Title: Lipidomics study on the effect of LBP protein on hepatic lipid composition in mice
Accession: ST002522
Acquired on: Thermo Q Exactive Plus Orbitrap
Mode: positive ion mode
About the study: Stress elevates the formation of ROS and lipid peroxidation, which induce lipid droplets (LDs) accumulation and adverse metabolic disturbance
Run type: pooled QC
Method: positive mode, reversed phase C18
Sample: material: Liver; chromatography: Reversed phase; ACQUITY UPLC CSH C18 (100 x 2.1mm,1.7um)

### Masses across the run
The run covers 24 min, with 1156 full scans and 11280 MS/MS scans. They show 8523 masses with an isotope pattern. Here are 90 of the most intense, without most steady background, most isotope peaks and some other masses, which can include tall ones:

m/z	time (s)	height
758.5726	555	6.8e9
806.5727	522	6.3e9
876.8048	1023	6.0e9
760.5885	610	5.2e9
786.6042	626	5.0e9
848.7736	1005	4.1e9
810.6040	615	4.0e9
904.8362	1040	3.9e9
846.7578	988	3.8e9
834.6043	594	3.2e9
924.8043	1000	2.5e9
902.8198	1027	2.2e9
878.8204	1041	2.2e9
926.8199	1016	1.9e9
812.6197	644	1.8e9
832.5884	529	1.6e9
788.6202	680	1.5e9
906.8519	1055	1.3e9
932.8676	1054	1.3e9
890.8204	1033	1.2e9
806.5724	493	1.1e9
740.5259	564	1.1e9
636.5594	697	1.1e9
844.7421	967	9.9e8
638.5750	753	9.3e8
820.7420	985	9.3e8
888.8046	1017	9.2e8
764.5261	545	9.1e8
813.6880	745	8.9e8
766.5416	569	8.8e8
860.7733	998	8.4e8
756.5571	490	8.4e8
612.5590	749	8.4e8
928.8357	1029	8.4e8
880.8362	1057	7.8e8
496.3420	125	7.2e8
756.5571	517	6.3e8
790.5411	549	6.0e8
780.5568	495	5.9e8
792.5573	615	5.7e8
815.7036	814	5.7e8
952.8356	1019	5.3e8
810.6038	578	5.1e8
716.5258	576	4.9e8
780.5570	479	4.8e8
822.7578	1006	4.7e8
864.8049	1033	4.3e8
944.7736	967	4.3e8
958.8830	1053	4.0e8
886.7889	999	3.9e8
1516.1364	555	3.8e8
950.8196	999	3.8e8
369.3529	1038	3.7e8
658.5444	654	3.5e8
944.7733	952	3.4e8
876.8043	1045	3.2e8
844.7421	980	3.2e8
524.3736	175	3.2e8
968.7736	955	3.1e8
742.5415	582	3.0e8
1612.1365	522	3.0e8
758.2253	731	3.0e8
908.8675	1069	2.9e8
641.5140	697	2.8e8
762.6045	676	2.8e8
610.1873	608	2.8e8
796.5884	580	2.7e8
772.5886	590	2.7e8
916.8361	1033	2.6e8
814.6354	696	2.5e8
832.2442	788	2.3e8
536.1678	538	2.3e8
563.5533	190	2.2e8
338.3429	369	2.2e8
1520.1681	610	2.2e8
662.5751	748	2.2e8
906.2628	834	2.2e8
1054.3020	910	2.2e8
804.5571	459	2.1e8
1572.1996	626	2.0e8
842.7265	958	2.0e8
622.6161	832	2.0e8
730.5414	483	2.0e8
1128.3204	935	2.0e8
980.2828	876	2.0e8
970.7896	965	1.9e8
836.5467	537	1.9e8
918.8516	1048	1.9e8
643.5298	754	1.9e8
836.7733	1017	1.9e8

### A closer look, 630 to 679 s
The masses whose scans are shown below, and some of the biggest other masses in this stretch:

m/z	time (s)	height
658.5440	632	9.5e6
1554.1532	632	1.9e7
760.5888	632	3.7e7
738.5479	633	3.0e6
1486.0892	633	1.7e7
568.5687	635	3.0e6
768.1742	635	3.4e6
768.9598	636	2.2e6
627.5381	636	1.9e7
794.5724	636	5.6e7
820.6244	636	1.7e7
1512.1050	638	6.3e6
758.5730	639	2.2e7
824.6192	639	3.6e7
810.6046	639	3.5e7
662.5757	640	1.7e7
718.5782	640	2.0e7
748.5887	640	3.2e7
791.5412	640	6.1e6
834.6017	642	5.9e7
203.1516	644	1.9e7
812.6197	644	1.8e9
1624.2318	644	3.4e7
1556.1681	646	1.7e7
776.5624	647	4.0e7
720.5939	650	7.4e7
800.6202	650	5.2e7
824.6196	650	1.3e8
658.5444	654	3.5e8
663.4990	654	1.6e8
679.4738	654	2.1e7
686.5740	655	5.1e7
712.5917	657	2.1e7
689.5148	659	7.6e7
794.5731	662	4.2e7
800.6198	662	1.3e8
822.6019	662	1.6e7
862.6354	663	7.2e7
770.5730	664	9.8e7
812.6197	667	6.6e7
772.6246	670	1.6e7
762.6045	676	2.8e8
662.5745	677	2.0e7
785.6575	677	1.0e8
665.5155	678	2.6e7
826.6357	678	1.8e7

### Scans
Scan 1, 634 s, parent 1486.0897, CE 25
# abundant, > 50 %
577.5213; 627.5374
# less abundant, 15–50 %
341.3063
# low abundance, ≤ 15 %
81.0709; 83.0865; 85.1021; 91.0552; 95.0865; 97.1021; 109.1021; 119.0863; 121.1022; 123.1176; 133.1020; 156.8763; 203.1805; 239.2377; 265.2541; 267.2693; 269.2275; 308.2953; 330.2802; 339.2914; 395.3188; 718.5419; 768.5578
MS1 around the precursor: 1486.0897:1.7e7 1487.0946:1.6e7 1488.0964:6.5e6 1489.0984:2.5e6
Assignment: Ion formula probably C80H156N2NaO16P2+. Another ion of the same compound would help confirm this. Some main peaks are unassigned, so the spectrum may be mixed.

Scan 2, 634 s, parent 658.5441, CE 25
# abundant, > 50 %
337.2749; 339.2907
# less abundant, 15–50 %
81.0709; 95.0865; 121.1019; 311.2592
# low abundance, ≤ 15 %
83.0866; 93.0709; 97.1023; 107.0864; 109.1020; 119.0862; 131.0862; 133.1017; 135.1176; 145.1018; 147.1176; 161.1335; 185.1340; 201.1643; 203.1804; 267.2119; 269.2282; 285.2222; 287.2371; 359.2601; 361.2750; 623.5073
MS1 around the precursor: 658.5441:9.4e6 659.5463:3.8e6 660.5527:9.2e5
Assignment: diacylglycerol; DG 38:6; C41H68O5; [M+NH4]+.
Annotated peaks: 623.5073 = C41H67O4+ (H2O + NH3 lost) | 359.2601 = C23H35O3+ | 269.2282 = C20H29+ | 267.2119 = C20H27+ | 203.1804 = C15H23+ | 185.1340 = C14H17+ | 161.1335 = C12H17+ | 147.1176 = C11H15+ | 145.1018 = C11H13+ | 135.1176 = C10H15+ | 133.1017 = C10H13+ | 131.0862 = C10H11+ | 119.0862 = C9H11+ | 109.1020 = C8H13+ | 107.0864 = C8H11+ | 97.1023 = C7H13+ | 95.0865 = C7H11+ | 93.0709 = C7H9+ | 83.0866 = C6H11+ | 81.0709 = C6H9+

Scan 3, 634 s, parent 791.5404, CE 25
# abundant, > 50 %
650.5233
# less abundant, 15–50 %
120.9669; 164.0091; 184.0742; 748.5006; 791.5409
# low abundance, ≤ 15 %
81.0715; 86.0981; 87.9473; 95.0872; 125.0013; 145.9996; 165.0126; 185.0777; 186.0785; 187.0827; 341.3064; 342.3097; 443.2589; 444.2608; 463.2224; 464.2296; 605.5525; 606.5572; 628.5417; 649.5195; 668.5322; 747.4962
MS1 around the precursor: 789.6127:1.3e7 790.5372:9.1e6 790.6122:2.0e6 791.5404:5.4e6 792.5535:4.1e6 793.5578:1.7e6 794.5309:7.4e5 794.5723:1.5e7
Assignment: Ion formula probably C43H78NNaO8P+. Estimated probability 0.76. Class: Glycerophospholipids. What was isolated is the M+1 isotope of that ion.

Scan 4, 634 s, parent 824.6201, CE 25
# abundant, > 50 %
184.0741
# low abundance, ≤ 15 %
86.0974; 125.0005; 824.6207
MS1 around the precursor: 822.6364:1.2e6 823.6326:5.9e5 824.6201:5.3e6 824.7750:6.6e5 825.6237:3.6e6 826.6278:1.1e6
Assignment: Ion C47H87NO8P+, likely [M+H]+ of C47H86NO8P; structure open. Estimated probability 1.00. Class: Glycerophospholipids.
Annotated peaks: 824.6207 = precursor | 184.0741 = C5H15NO4P+ | 86.0974 = C5H12N+

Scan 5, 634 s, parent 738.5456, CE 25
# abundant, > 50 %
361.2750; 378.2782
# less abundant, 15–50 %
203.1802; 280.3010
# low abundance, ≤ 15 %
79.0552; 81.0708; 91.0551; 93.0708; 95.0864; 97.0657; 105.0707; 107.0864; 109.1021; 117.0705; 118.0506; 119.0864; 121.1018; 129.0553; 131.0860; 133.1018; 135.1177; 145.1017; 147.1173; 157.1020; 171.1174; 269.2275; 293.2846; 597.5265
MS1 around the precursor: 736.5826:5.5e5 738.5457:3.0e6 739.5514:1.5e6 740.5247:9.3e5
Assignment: Ion formula C42H77NO7P+; adduct and structure open. Estimated probability 1.00. Class: Glycerophospholipids.
Annotated peaks: 378.2782 = C23H38O4+• | 269.2275 = C20H29+ | 203.1802 = C15H23+ | 157.1020 = C12H13+ | 147.1173 = C11H15+ | 145.1017 = C11H13+ | 135.1177 = C10H15+ | 133.1018 = C10H13+ | 131.0860 = C10H11+ | 129.0553 = C6H9O3+ | 119.0864 = C9H11+ | 118.0506 = C4H8NO3+ | 117.0705 = C9H9+ | 109.1021 = C8H13+ | 107.0864 = C8H11+ | 105.0707 = C8H9+ | 97.0657 = C6H9O+ | 95.0864 = C7H11+ | 93.0708 = C7H9+ | 91.0551 = C7H7+ | 81.0708 = C6H9+ | 79.0552 = C6H7+

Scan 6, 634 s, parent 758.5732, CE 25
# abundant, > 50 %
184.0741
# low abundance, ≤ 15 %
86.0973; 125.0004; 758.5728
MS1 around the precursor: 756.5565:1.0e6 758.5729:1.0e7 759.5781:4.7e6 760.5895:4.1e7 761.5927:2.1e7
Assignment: [M+H]+ of PC 34:2, C42H80NO8P. Estimated probability 0.99.
Annotated peaks: 758.5728 = precursor | 184.0741 = C5H15NO4P+

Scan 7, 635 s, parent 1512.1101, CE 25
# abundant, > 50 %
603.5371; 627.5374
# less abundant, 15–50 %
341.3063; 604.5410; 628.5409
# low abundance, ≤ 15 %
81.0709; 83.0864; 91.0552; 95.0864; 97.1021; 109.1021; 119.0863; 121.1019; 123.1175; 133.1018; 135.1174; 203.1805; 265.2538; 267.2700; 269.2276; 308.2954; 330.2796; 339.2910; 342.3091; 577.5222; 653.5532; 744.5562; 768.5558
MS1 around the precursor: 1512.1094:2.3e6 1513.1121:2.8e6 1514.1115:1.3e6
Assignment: Ion formula probably C84H157N2O16P2+. Another ion of the same compound would help confirm this. Some main peaks are unassigned, so the spectrum may be mixed.

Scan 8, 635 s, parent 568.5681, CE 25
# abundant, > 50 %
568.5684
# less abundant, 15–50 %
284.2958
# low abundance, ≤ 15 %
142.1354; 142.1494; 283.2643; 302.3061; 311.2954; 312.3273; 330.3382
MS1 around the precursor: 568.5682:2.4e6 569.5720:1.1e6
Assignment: Ion formula C36H74NO3+; adduct and structure open.

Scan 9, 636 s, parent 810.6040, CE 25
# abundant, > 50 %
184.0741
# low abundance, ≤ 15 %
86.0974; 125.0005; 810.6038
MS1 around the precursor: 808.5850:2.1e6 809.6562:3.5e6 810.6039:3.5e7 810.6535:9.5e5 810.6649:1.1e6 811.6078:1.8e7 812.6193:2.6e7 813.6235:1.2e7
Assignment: Ion C46H85NO8P+, likely [M+H]+ of C46H84NO8P; structure open. Estimated probability 1.00. Class: Glycerophospholipids.
Annotated peaks: 810.6038 = precursor | 184.0741 = C5H15NO4P+ | 86.0974 = C5H12N+

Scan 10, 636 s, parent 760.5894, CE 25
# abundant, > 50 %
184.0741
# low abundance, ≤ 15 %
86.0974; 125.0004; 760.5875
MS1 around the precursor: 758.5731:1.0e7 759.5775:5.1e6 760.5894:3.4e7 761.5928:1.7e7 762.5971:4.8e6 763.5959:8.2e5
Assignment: Ion C42H83NO8P+, likely [M+H]+ of C42H82NO8P; structure open. Estimated probability 0.94. Class: Glycerophospholipids.
Annotated peaks: 760.5875 = precursor | 184.0741 = C5H15NO4P+

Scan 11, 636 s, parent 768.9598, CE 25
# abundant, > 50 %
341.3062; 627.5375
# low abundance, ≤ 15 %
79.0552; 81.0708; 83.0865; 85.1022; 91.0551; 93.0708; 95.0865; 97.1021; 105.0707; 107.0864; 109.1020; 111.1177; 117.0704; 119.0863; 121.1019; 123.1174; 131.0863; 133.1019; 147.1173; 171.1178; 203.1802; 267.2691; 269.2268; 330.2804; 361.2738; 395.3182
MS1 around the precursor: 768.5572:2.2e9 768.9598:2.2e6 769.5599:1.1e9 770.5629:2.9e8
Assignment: Low-mass fragments fit 95.0865 C7H11+, 81.0708 C6H9+. The spectrum may be mixed.

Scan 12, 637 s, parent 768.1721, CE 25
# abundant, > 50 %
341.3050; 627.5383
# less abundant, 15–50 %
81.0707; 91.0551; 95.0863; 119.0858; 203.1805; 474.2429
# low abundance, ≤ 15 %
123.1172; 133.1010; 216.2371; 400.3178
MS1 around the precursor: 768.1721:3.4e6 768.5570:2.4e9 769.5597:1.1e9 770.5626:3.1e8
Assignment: Low-mass fragments fit 95.0863 C7H11+, 91.0551 C7H7+, 81.0707 C6H9+. Commonly read as 91.0551 (benzyl or tropylium), though other structures fit. The spectrum may be mixed.

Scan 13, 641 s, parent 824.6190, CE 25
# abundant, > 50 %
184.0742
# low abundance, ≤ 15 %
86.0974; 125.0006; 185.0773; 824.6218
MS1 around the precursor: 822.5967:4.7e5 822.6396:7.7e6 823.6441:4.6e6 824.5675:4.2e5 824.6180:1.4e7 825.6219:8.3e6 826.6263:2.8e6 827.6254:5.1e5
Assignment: Ion C47H87NO8P+, likely [M+H]+ of C47H86NO8P; structure open. Estimated probability 1.00. Class: Glycerophospholipids.
Annotated peaks: 824.6218 = precursor | 184.0742 = C5H15NO4P+ | 86.0974 = C5H12N+

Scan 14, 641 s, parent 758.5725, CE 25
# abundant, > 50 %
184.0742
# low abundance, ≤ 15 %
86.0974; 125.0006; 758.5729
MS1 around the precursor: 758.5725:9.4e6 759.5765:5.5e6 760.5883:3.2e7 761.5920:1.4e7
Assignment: [M+H]+ of PC 34:2, C42H80NO8P. Estimated probability 0.99.
Annotated peaks: 758.5729 = precursor | 184.0742 = C5H15NO4P+

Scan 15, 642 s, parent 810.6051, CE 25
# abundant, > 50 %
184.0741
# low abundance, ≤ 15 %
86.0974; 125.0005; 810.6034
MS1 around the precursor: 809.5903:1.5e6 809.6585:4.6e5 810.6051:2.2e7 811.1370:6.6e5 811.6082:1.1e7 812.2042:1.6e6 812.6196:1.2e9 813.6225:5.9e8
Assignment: Ion C46H85NO8P+, likely [M+H]+ of C46H84NO8P; structure open. Estimated probability 1.00. Class: Glycerophospholipids.
Annotated peaks: 810.6034 = precursor | 184.0741 = C5H15NO4P+ | 86.0974 = C5H12N+

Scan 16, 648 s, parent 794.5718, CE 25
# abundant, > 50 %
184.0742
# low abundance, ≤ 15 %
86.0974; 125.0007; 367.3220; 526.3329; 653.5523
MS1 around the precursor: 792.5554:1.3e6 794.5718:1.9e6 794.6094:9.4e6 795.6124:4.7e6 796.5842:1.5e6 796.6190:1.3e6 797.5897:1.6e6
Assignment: Ion formula C45H81NO8P+; adduct and structure open. Estimated probability 0.99. Class: Glycerophospholipids.
Annotated peaks: 184.0742 = C5H15NO4P+ | 86.0974 = C5H12N+

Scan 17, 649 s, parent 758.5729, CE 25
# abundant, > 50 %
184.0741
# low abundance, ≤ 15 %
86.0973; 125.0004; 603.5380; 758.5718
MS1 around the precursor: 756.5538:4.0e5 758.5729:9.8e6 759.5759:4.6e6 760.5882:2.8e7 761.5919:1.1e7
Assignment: [M+H]+ of PC 34:2, C42H80NO8P. Estimated probability 0.99.
Annotated peaks: 758.5718 = precursor | 184.0741 = C5H15NO4P+

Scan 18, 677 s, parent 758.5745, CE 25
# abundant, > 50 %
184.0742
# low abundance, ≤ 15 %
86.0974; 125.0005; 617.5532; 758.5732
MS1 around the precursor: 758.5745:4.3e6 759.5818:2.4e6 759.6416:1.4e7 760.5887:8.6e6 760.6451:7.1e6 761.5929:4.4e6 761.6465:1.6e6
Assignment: Ion formula C42H81NO8P+; adduct and structure open. Estimated probability 1.00. Class: Glycerophospholipids.
Annotated peaks: 758.5732 = precursor | 617.5532 = C40H73O4+ | 184.0742 = C5H15NO4P+ | 86.0974 = C5H12N+

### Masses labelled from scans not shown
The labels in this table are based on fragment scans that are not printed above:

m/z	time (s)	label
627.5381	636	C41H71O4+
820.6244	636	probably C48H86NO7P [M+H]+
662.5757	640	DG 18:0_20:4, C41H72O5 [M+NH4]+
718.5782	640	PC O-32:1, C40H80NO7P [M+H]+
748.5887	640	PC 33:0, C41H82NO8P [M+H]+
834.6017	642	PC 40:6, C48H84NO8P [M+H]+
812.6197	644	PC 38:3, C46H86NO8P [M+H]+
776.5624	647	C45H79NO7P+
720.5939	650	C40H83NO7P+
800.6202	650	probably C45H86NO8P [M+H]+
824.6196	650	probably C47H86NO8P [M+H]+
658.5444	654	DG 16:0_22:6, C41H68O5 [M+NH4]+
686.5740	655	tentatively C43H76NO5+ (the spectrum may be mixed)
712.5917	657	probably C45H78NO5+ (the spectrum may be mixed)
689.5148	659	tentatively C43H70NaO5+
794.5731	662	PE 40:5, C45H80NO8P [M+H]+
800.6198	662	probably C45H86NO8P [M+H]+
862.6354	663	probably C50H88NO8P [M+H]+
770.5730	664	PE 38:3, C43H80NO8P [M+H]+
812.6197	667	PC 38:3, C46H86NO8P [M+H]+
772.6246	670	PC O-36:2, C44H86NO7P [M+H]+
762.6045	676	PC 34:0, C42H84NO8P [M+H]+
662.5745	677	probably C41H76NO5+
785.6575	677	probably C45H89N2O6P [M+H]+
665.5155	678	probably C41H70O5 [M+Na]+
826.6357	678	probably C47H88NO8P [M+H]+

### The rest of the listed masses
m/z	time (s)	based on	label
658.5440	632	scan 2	DG 38:6, C41H68O5 [M+NH4]+
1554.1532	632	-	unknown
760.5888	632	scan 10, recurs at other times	probably C42H82NO8P [M+H]+ (perhaps background, or a peak's tail)
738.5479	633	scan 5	C42H77NO7P+
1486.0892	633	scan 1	tentatively C80H156N2NaO16P2+ (the spectrum may be mixed)
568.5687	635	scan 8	probably C36H74NO3+
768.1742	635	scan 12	unknown
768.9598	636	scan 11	unknown
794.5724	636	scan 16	C45H81NO8P+
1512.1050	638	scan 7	tentatively C84H157N2O16P2+ (the spectrum may be mixed)
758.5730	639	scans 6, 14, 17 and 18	PC 34:2, C42H80NO8P [M+H]+
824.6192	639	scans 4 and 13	probably C47H86NO8P [M+H]+
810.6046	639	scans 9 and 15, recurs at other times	probably C46H84NO8P [M+H]+ (perhaps background, or a peak's tail)
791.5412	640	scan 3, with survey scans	probably an isotope peak of 790.5378
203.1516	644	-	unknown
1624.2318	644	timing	probably [2M+H]+ of the molecule that gives 812.6197 (PC 38:3)
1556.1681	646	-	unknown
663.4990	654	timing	probably [M+Na]+ of the molecule that gives 658.5444 (DG 16:0_22:6)
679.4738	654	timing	probably [M+K]+ of the molecule that gives 658.5444 (DG 16:0_22:6)
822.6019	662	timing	probably [M+Na]+ of the molecule that gives 800.6198 (C45H86NO8P)

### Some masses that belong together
- At 644 s, 2 masses probably come from one molecule, PC 38:3 (C46H86NO8P): 812.6197 [M+H]+ and 1624.2318 [2M+H]+.
- At 654 s, 3 masses probably come from one molecule, DG 16:0_22:6 (C41H68O5): 658.5444 [M+NH4]+, 663.4990 [M+Na]+ and 679.4738 [M+K]+.
- At 662 s, 2 masses probably come from one molecule, C45H86NO8P: 800.6198 [M+H]+ and 822.6019 [M+Na]+.